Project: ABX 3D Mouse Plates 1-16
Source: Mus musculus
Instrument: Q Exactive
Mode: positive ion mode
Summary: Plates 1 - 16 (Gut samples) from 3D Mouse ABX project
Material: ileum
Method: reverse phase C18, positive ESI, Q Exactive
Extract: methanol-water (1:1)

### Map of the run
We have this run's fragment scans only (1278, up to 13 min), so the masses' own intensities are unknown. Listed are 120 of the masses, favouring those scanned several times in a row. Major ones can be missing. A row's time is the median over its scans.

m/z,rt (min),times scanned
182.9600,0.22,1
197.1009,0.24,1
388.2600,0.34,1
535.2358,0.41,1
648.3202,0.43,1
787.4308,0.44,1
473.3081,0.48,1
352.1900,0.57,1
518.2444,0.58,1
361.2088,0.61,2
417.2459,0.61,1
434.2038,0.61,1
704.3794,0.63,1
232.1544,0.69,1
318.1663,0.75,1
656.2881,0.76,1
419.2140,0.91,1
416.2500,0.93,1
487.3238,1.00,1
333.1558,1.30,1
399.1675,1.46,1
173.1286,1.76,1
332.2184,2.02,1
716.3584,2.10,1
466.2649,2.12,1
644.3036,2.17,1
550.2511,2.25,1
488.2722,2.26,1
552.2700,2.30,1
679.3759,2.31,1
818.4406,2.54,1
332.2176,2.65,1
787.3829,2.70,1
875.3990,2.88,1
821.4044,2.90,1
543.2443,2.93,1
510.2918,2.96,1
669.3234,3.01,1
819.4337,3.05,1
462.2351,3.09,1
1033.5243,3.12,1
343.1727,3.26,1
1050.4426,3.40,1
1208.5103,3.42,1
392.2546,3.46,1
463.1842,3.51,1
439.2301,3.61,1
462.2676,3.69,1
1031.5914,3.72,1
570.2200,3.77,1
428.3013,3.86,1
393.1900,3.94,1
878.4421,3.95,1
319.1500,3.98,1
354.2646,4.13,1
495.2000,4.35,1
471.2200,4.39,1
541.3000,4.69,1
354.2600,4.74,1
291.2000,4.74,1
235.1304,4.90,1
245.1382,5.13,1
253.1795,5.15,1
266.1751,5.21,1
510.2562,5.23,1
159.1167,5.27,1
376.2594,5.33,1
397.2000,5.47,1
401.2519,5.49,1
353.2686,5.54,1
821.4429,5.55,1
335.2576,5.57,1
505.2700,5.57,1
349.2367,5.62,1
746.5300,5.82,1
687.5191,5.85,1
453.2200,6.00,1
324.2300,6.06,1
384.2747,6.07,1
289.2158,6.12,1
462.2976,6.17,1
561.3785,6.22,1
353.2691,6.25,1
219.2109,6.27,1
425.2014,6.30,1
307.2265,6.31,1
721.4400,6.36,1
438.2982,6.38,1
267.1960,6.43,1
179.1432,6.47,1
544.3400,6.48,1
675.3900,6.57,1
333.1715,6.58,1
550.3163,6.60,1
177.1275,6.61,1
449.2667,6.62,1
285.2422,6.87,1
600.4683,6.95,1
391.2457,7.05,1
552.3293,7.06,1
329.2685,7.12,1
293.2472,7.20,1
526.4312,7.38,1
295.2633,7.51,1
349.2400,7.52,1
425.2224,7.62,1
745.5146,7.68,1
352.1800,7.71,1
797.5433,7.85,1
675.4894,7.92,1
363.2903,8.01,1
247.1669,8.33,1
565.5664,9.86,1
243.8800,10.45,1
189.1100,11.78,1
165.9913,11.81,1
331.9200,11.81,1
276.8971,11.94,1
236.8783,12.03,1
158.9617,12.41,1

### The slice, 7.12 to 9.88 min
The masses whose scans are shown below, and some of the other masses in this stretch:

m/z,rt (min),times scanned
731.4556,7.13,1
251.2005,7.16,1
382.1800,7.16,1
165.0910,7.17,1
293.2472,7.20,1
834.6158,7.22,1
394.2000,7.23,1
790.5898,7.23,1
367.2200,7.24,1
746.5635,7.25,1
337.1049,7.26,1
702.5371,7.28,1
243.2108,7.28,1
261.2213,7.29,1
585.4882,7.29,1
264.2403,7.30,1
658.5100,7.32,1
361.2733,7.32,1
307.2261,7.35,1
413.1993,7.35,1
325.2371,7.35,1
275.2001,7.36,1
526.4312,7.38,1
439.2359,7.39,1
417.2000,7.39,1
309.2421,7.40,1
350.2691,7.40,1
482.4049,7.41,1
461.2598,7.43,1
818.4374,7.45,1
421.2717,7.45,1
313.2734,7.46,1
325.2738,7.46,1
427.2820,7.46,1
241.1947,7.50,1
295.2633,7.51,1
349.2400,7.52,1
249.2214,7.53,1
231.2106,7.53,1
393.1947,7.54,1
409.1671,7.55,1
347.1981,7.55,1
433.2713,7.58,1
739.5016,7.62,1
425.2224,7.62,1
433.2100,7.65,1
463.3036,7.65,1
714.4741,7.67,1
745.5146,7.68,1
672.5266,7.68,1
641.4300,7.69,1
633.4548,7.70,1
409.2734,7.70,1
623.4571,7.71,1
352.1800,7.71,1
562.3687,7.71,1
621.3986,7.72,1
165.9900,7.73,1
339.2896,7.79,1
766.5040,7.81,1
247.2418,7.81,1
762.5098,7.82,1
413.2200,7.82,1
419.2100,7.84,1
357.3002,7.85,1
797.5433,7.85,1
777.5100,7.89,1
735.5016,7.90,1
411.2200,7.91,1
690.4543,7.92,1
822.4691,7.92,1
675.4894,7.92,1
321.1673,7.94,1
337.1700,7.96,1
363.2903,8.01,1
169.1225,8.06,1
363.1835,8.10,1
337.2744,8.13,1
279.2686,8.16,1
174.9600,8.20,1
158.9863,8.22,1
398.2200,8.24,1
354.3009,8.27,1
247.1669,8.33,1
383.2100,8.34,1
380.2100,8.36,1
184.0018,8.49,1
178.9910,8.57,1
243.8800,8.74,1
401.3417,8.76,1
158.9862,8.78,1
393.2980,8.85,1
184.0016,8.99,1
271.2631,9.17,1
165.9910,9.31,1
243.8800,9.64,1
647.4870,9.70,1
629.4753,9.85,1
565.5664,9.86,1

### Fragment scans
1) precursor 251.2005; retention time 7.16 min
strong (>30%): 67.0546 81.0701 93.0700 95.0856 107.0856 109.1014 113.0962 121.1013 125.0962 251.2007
Fragment formulas: 125.0962 C8H13O+, 95.0856 C7H11+, 81.0701 C6H9+, 67.0546 C5H7+. The ion is C16H27O2+. (p = 1.00)

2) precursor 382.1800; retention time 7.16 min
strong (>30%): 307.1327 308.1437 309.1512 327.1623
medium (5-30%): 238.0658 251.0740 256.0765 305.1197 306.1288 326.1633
Reads as iron adduct ion (FeC16H37NO3Cl+). (p = 0.69)

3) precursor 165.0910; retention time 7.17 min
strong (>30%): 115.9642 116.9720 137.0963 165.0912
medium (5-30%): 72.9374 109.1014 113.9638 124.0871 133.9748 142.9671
Mass differences fit CO to 137.0963. Peaks explained: 137.0963 C9H13O+, 109.1014 C8H13+. Best ion formula, uncertain: C10H13O2+. Much of the strong signal is not assigned to this ion.

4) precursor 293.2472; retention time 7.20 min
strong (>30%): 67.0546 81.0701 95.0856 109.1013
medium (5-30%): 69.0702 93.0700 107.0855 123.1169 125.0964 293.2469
Assigned ions: 109.1013 C8H13+, 95.0856 C7H11+, 81.0701 C6H9+, 67.0546 C5H7+. Tentatively the lipid FA 18:3 methyl ester (C19H32O2, [M+H]+). (p = 0.59)

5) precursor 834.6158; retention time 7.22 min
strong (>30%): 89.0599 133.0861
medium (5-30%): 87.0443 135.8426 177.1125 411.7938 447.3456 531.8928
Assigned product ions: 177.1125 C8H17O4+, 133.0861 C6H13O3+, 89.0599 C4H9O2+, 87.0443 C4H7O2+. Tentatively CCCCCCCCCCCCCOCCOCCOCCOCCOCCOCCOCCOCCOCCOCCOCCOCCOCCOCCO or a related isomer (C41H84O15, [M+NH4]+). (p = 0.67)

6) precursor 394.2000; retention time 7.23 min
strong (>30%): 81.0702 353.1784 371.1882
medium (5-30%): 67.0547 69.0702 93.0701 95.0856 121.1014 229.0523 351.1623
Low-mass fragments fit 121.1014 C9H13+, 95.0856 C7H11+, 93.0701 C7H9+, 81.0702 C6H9+, 69.0702 C5H9+. Formula: undetermined. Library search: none.

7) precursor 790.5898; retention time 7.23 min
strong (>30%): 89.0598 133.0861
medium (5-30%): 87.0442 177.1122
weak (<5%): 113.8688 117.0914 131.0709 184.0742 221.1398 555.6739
Peaks explained: 177.1122 C8H17O4+, 133.0861 C6H13O3+, 89.0598 C4H9O2+. Best ion formula, uncertain: C39H84NO14+. (p = 0.58).
Possible structures for C39H80O14 [M+NH4]+ (probability): CCCCCCCCCCCCCOCCOCCOCCOCCOCCOCCOCCOCCOCCOCCOCCOCCOCCO: 47% | none of these: 53%

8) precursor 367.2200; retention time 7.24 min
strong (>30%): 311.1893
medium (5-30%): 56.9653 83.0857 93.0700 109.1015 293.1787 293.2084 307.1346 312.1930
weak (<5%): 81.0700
Low-mass fragments fit 109.1015 C8H13+, 93.0700 C7H9+, 83.0857 C6H11+. Formula: undetermined. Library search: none.

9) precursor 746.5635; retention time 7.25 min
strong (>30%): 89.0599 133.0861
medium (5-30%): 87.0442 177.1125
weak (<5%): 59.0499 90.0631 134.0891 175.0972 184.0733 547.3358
Assigned product ions: 177.1125 C8H17O4+, 133.0861 C6H13O3+, 89.0599 C4H9O2+. Best ion formula, uncertain: C37H80NO13+. (p = 0.66). Class: Organooxygen compounds.
Possible structures for C37H76O13 [M+NH4]+ (probability): CCCCCCCCCCCCCOCCOCCOCCOCCOCCOCCOCCOCCOCCOCCOCCOCCO: 16% | CCCCCCCCCCCC(C)OCCOCCOCCOCCOCCOCCOCCOCCOCCOCCOCCOCCO (in silico): 6% | none of these: 78%

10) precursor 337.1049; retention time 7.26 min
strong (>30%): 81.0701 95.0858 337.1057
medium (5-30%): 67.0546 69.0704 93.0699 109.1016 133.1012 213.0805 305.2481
Assigned product ions: 109.1016 C8H13+, 95.0858 C7H11+, 93.0699 C7H9+, 81.0701 C6H9+, 69.0704 C5H9+, 67.0546 C5H7+. C18H18NaO5+; most likely C18H18O5 as [M+Na]+. No structure assigned. (p = 0.74)

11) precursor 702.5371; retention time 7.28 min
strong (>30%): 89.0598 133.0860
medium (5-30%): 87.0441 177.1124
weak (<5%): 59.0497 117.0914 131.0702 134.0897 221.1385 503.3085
Best ion formula, uncertain: C35H76NO12+. (p = 0.58).
Possible structures for C35H72O12 [M+NH4]+ (probability): CCCCCCCCCCCCCOCCOCCOCCOCCOCCOCCOCCOCCOCCOCCOCCO: 41% | none of these: 59%

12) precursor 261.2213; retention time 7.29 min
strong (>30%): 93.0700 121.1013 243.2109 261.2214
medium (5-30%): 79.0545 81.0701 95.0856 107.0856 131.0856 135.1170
Mass differences fit H2O to 243.2109. Peaks explained: 243.2109 C18H27+, 121.1013 C9H13+, 107.0856 C8H11+, 93.0700 C7H9+. Tentatively the lipid FA 18:3 (C18H30O2, [M+H-H2O]+). (p = 0.54)

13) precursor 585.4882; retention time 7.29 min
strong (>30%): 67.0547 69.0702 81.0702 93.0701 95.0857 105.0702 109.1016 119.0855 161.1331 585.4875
Assigned product ions: 119.0855 C9H11+, 95.0857 C7H11+, 81.0702 C6H9+. The ion is C38H65O4+. (p = 0.96)

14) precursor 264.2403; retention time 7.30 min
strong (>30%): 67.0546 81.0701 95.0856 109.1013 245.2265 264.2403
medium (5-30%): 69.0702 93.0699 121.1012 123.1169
The ion is C18H31O+. (p = 0.94) Class: Fatty Acyls. What was isolated is the M+1 isotope of that ion.

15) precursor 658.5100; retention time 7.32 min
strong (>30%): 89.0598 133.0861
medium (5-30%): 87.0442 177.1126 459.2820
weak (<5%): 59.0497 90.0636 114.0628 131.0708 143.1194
Assigned product ions: 177.1126 C8H17O4+, 133.0861 C6H13O3+, 89.0598 C4H9O2+, 87.0442 C4H7O2+. C33H72NO11+; most likely C33H68O11 as [M+NH4]+. No structure assigned. (p = 0.78). Class: Organooxygen compounds.
Possible structures for C33H68O11 [M+NH4]+ (probability): C13-Alcohol-10-ethoxylate, CCCCCCCCCCCCCOCCOCCOCCOCCOCCOCCOCCOCCOCCOCCO: 23% | CCCCCCCCCCCC(C)OCCOCCOCCOCCOCCOCCOCCOCCOCCOCCO: 20% | CC(C)CCCCCCCCCCOCCOCCOCCOCCOCCOCCOCCOCCOCCOCCO: 5% | none of these: 52%

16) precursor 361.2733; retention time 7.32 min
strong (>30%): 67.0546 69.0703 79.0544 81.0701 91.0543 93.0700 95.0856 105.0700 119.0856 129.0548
Assigned ions: 91.0543 C7H7+, 81.0701 C6H9+, 67.0546 C5H7+. Probably MG 20:4, C23H38O4, as [M+H-H2O]+. (p = 0.70)

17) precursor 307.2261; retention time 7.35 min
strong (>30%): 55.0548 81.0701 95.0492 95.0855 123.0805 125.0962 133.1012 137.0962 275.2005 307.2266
Fragments: 275.2005 C18H27O2+, 125.0962 C8H13O+. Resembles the [M+H-H2O]+ spectrum of FA 18:3;O2 (m/z 293.2111); the precursor differs by +CH2. Ion formula C19H31O3+. Suggests one more CH2 (methylated form or homolog). The scaffold is a hypothesis.

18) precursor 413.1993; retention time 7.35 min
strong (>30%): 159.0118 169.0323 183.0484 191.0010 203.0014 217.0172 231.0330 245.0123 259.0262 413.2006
Candidate ion formulas, none certain: C21H33O6S+, score 0.25. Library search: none.

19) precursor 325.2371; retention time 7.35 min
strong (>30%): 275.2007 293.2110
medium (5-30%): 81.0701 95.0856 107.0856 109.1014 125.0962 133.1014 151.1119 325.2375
Peaks explained: 293.2110 C18H29O3+, 275.2007 C18H27O2+, 125.0962 C8H13O+, 81.0701 C6H9+. C19H33O4+; most likely C19H32O4 as [M+H]+. No structure assigned. (p = 0.88)

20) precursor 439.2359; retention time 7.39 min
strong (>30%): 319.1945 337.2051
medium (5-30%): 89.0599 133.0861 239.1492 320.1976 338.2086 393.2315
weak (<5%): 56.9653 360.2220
Low-mass fragments fit 133.0861 C6H13O3+, 89.0599 C4H9O2+. Candidate ion formulas, none certain: C20H39O8S+, score 0.49. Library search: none.

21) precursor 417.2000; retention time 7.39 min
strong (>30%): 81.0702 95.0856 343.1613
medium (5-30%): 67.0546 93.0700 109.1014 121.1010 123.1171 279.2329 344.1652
Low-mass fragments fit 123.1171 C9H15+, 109.1014 C8H13+, 95.0856 C7H11+, 81.0702 C6H9+, 67.0546 C5H7+. Formula: undetermined. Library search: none.

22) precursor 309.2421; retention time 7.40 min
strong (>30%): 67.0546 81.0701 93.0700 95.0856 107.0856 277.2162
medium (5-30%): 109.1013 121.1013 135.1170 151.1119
Mass differences fit CH4O to 277.2162. Fragment formulas: 277.2162 C18H29O2+, 93.0700 C7H9+, 67.0546 C5H7+. Tentatively the lipid FA 18:3;O methyl ester (C19H32O3, [M+H]+). (p = 0.64)

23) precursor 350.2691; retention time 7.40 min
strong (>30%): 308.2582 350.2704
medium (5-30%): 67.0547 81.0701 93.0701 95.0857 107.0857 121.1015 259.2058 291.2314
Assigned product ions: 308.2582 C19H34NO2+, 291.2314 C19H31O2+. The ion is C21H36NO3+. (p = 1.00)

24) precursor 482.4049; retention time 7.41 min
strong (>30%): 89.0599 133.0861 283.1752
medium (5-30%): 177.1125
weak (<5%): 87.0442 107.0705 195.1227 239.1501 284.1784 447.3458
C25H56NO7+; most likely C25H52O7 as [M+NH4]+. No structure assigned. (p = 0.89). Class: Organooxygen compounds.
Possible structures for C25H52O7 [M+NH4]+ (probability): CCCCCCCCCCCCCOCCOCCOCCOCCOCCOCCO: 27% | CCCCCCCCCCCC(C)OCCOCCOCCOCCOCCOCCO (in silico): 8% | none of these: 65%

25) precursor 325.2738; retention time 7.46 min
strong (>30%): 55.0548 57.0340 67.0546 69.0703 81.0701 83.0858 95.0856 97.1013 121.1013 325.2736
Assigned ions: 97.1013 C7H13+, 83.0858 C6H11+, 81.0701 C6H9+, 69.0703 C5H9+. C20H37O3+; most likely C20H38O4 as [M+H-H2O]+. No structure assigned. (p = 0.91) Class: Glycerolipids.

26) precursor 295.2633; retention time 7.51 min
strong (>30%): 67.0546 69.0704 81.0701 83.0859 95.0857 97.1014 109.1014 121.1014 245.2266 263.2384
Mass differences fit CH4O to 263.2384. Peaks explained: 245.2266 C18H29+, 95.0857 C7H11+, 81.0701 C6H9+. Tentatively the lipid FA 18:1;O methyl ester (C19H36O3, [M+H-H2O]+). (p = 0.65)

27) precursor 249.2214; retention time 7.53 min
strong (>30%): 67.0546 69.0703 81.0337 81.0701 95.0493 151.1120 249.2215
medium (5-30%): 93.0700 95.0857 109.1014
Fragment formulas: 151.1120 C10H15O+, 95.0493 C6H7O+, 81.0701 C6H9+, 81.0337 C5H5O+, 69.0703 C5H9+, 67.0546 C5H7+. The ion is C17H29O+. (p = 1.00)

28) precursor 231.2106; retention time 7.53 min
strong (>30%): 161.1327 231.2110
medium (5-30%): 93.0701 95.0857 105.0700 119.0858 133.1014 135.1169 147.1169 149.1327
Fragments: 161.1327 C12H17+, 147.1169 C11H15+, 133.1014 C10H13+, 93.0701 C7H9+. The ion is C17H27+. (p = 1.00)

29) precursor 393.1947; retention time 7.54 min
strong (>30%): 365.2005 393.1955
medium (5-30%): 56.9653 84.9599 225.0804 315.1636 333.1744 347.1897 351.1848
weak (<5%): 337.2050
Mass differences fit CO to 365.2005, C2H2O to 351.1848, CH2O2 to 347.1897, C2H4O2 to 333.1744. Formula: undetermined. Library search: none.

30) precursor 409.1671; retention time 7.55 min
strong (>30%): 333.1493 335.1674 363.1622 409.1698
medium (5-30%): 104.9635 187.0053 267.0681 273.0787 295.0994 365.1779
Mass differences fit CO2 to 365.1779, CH2O2 to 363.1622, C2H2O3 to 335.1674. Formula: undetermined. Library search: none.

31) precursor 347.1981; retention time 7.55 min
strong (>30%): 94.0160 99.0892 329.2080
The ion is C19H32KO3+. Another ion of the same compound would help confirm this.

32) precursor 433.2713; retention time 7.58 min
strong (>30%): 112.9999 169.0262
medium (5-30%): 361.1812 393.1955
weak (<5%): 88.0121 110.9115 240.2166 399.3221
Best ion formula, uncertain: C27H38NaO3+. Another ion of the same compound would help confirm this. (p = 0.84)

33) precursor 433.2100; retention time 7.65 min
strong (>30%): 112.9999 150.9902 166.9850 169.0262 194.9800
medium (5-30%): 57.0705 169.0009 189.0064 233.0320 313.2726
Low-mass fragments fit 57.0705 C4H9+. Candidate ion formulas, none certain: C20H34ClN2O6+, score 0.13. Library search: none.

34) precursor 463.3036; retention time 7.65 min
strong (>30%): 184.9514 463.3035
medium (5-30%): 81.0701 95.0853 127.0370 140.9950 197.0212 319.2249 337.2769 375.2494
Low-mass fragments fit 95.0853 C7H11+, 81.0701 C6H9+. Formula: undetermined. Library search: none.

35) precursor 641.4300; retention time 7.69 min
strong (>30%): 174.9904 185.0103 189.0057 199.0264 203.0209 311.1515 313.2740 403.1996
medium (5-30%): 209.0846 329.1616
Formula: undetermined. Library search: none.

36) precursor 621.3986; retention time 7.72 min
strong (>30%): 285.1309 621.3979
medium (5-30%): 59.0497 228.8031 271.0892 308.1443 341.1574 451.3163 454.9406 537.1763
Low-mass fragments fit 59.0497 C3H7O+. Formula: undetermined. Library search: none.

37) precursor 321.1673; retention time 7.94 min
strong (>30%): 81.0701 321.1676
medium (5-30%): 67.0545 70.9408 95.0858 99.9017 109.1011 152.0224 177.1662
Low-mass fragments fit 109.1011 C8H13+, 95.0858 C7H11+, 81.0701 C6H9+, 67.0545 C5H7+. Formula: undetermined. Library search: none.

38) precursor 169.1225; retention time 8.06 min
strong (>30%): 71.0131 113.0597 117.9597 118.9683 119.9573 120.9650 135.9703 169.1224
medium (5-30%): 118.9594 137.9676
Mass differences fit C4H8 to 113.0597. Assigned product ions: 113.0597 C6H9O2+, 71.0131 C3H3O2+. C10H17O2+; most likely C10H16O2 as [M+H]+. No structure assigned. Much of the strong signal is not assigned to this ion.

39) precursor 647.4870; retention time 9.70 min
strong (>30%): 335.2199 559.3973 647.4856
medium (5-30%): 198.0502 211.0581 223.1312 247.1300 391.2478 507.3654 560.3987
Fragments: 559.3973 C32H56NaO6+, 335.2199 C18H32NaO4+. C37H68NaO7+; most likely C37H68O7 as [M+Na]+. No structure assigned. (p = 0.75)

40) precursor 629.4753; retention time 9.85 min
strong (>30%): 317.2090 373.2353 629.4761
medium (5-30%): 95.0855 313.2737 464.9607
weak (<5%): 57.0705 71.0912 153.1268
Assigned ions: 373.2353 C21H34NaO4+, 317.2090 C18H30NaO3+. Best ion formula, uncertain: C37H66NaO6+.

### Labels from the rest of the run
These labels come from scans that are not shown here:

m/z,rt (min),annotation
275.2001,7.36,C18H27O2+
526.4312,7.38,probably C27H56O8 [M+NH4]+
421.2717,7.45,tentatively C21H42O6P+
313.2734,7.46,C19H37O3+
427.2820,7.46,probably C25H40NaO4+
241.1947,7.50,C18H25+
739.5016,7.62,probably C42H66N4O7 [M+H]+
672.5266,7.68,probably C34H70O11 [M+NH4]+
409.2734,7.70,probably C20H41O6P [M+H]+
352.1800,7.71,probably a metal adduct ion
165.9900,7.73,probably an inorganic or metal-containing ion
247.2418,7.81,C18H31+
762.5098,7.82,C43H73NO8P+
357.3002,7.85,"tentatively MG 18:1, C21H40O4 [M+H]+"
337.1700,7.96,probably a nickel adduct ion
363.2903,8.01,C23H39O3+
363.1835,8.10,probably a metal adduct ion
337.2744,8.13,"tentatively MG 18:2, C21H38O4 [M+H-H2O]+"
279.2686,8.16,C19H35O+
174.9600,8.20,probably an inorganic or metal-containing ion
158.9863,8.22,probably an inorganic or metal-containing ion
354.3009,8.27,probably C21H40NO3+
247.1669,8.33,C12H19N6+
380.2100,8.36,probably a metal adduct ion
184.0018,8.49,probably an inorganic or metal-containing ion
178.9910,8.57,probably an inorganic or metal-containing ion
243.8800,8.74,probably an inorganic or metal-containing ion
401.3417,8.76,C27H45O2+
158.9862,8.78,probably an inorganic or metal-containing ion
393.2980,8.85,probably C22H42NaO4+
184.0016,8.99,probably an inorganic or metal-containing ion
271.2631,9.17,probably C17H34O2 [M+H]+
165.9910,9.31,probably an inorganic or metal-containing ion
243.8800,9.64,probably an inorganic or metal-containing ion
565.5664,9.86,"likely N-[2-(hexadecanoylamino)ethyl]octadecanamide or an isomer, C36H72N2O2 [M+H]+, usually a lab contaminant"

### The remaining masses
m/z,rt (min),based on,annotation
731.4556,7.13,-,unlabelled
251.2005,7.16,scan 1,C16H27O2+
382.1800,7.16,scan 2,probably an iron adduct ion
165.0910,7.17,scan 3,tentatively C10H13O2+ (the spectrum may be mixed)
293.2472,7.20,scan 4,"tentatively FA 18:3 methyl ester, C19H32O2 [M+H]+"
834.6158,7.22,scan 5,"tentatively CCCCCCCCCCCCCOCCOCCOCCOCCOCCOCCOCCOCCOCCOCCOCCOCCOCCOCCO or an isomer, C41H84O15 [M+NH4]+, usually a lab contaminant"
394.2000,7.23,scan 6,unlabelled
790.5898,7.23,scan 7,tentatively C39H84NO14+
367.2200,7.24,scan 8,unlabelled
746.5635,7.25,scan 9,tentatively C37H80NO13+
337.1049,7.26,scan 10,probably C18H18O5 [M+Na]+
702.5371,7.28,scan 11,tentatively C35H76NO12+
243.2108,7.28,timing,probably [M+H-2H2O]+ of the molecule that gives 261.2213 (tentatively FA 18:3)
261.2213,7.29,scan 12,"tentatively FA 18:3, C18H30O2 [M+H-H2O]+"
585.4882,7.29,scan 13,C38H65O4+
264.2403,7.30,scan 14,perhaps an isotope peak of C18H31O+
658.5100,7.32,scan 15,probably C33H68O11 [M+NH4]+
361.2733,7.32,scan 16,"likely MG 20:4, C23H38O4 [M+H-H2O]+"
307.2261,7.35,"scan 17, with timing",probably [M+H-H2O]+ of the molecule that gives 325.2371 (C19H32O4)
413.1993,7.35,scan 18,unlabelled
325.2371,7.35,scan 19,probably C19H32O4 [M+H]+
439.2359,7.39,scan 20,unlabelled
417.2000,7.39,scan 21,unlabelled
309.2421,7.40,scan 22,"tentatively FA 18:3;O methyl ester, C19H32O3 [M+H]+"
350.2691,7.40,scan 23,C21H36NO3+
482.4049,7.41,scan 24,probably C25H52O7 [M+NH4]+
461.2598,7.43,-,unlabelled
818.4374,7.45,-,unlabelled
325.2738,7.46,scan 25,probably C20H38O4 [M+H-H2O]+
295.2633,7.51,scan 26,"tentatively FA 18:1;O methyl ester, C19H36O3 [M+H-H2O]+"
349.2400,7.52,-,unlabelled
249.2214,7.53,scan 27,C17H29O+
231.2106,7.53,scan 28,C17H27+
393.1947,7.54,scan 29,unlabelled
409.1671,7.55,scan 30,unlabelled
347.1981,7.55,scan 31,probably C19H32KO3+
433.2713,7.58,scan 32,tentatively C27H38NaO3+
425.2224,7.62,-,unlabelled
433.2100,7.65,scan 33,unlabelled
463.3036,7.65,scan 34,unlabelled
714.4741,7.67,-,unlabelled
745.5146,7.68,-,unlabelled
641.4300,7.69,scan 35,unlabelled
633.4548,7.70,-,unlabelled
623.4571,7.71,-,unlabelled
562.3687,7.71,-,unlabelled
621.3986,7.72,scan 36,unlabelled
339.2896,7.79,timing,probably [M+H-H2O]+ of the molecule that gives 357.3002 (tentatively MG 18:1)
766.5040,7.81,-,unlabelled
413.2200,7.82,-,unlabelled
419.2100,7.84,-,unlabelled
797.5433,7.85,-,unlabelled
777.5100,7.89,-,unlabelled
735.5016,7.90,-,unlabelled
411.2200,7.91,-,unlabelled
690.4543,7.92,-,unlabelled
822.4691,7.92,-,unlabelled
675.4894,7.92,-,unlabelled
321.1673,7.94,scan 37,unlabelled
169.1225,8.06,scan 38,probably C10H16O2 [M+H]+ (the spectrum may be mixed)
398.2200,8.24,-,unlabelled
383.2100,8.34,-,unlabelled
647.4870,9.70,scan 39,probably C37H68O7 [M+Na]+
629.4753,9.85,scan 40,tentatively C37H66NaO6+

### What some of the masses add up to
- At 7.29 min, 2 masses probably come from one molecule, tentatively FA 18:3 (C18H30O2): 261.2213 [M+H-H2O]+ and 243.2108 [M+H-2H2O]+.
- At 7.35 min, 2 masses probably come from one molecule, C19H32O4: 325.2371 [M+H]+ and 307.2261 [M+H-H2O]+.
- At 7.85 min, 2 masses probably come from one molecule, tentatively MG 18:1 (C21H40O4): 357.3002 [M+H]+ and 339.2896 [M+H-H2O]+.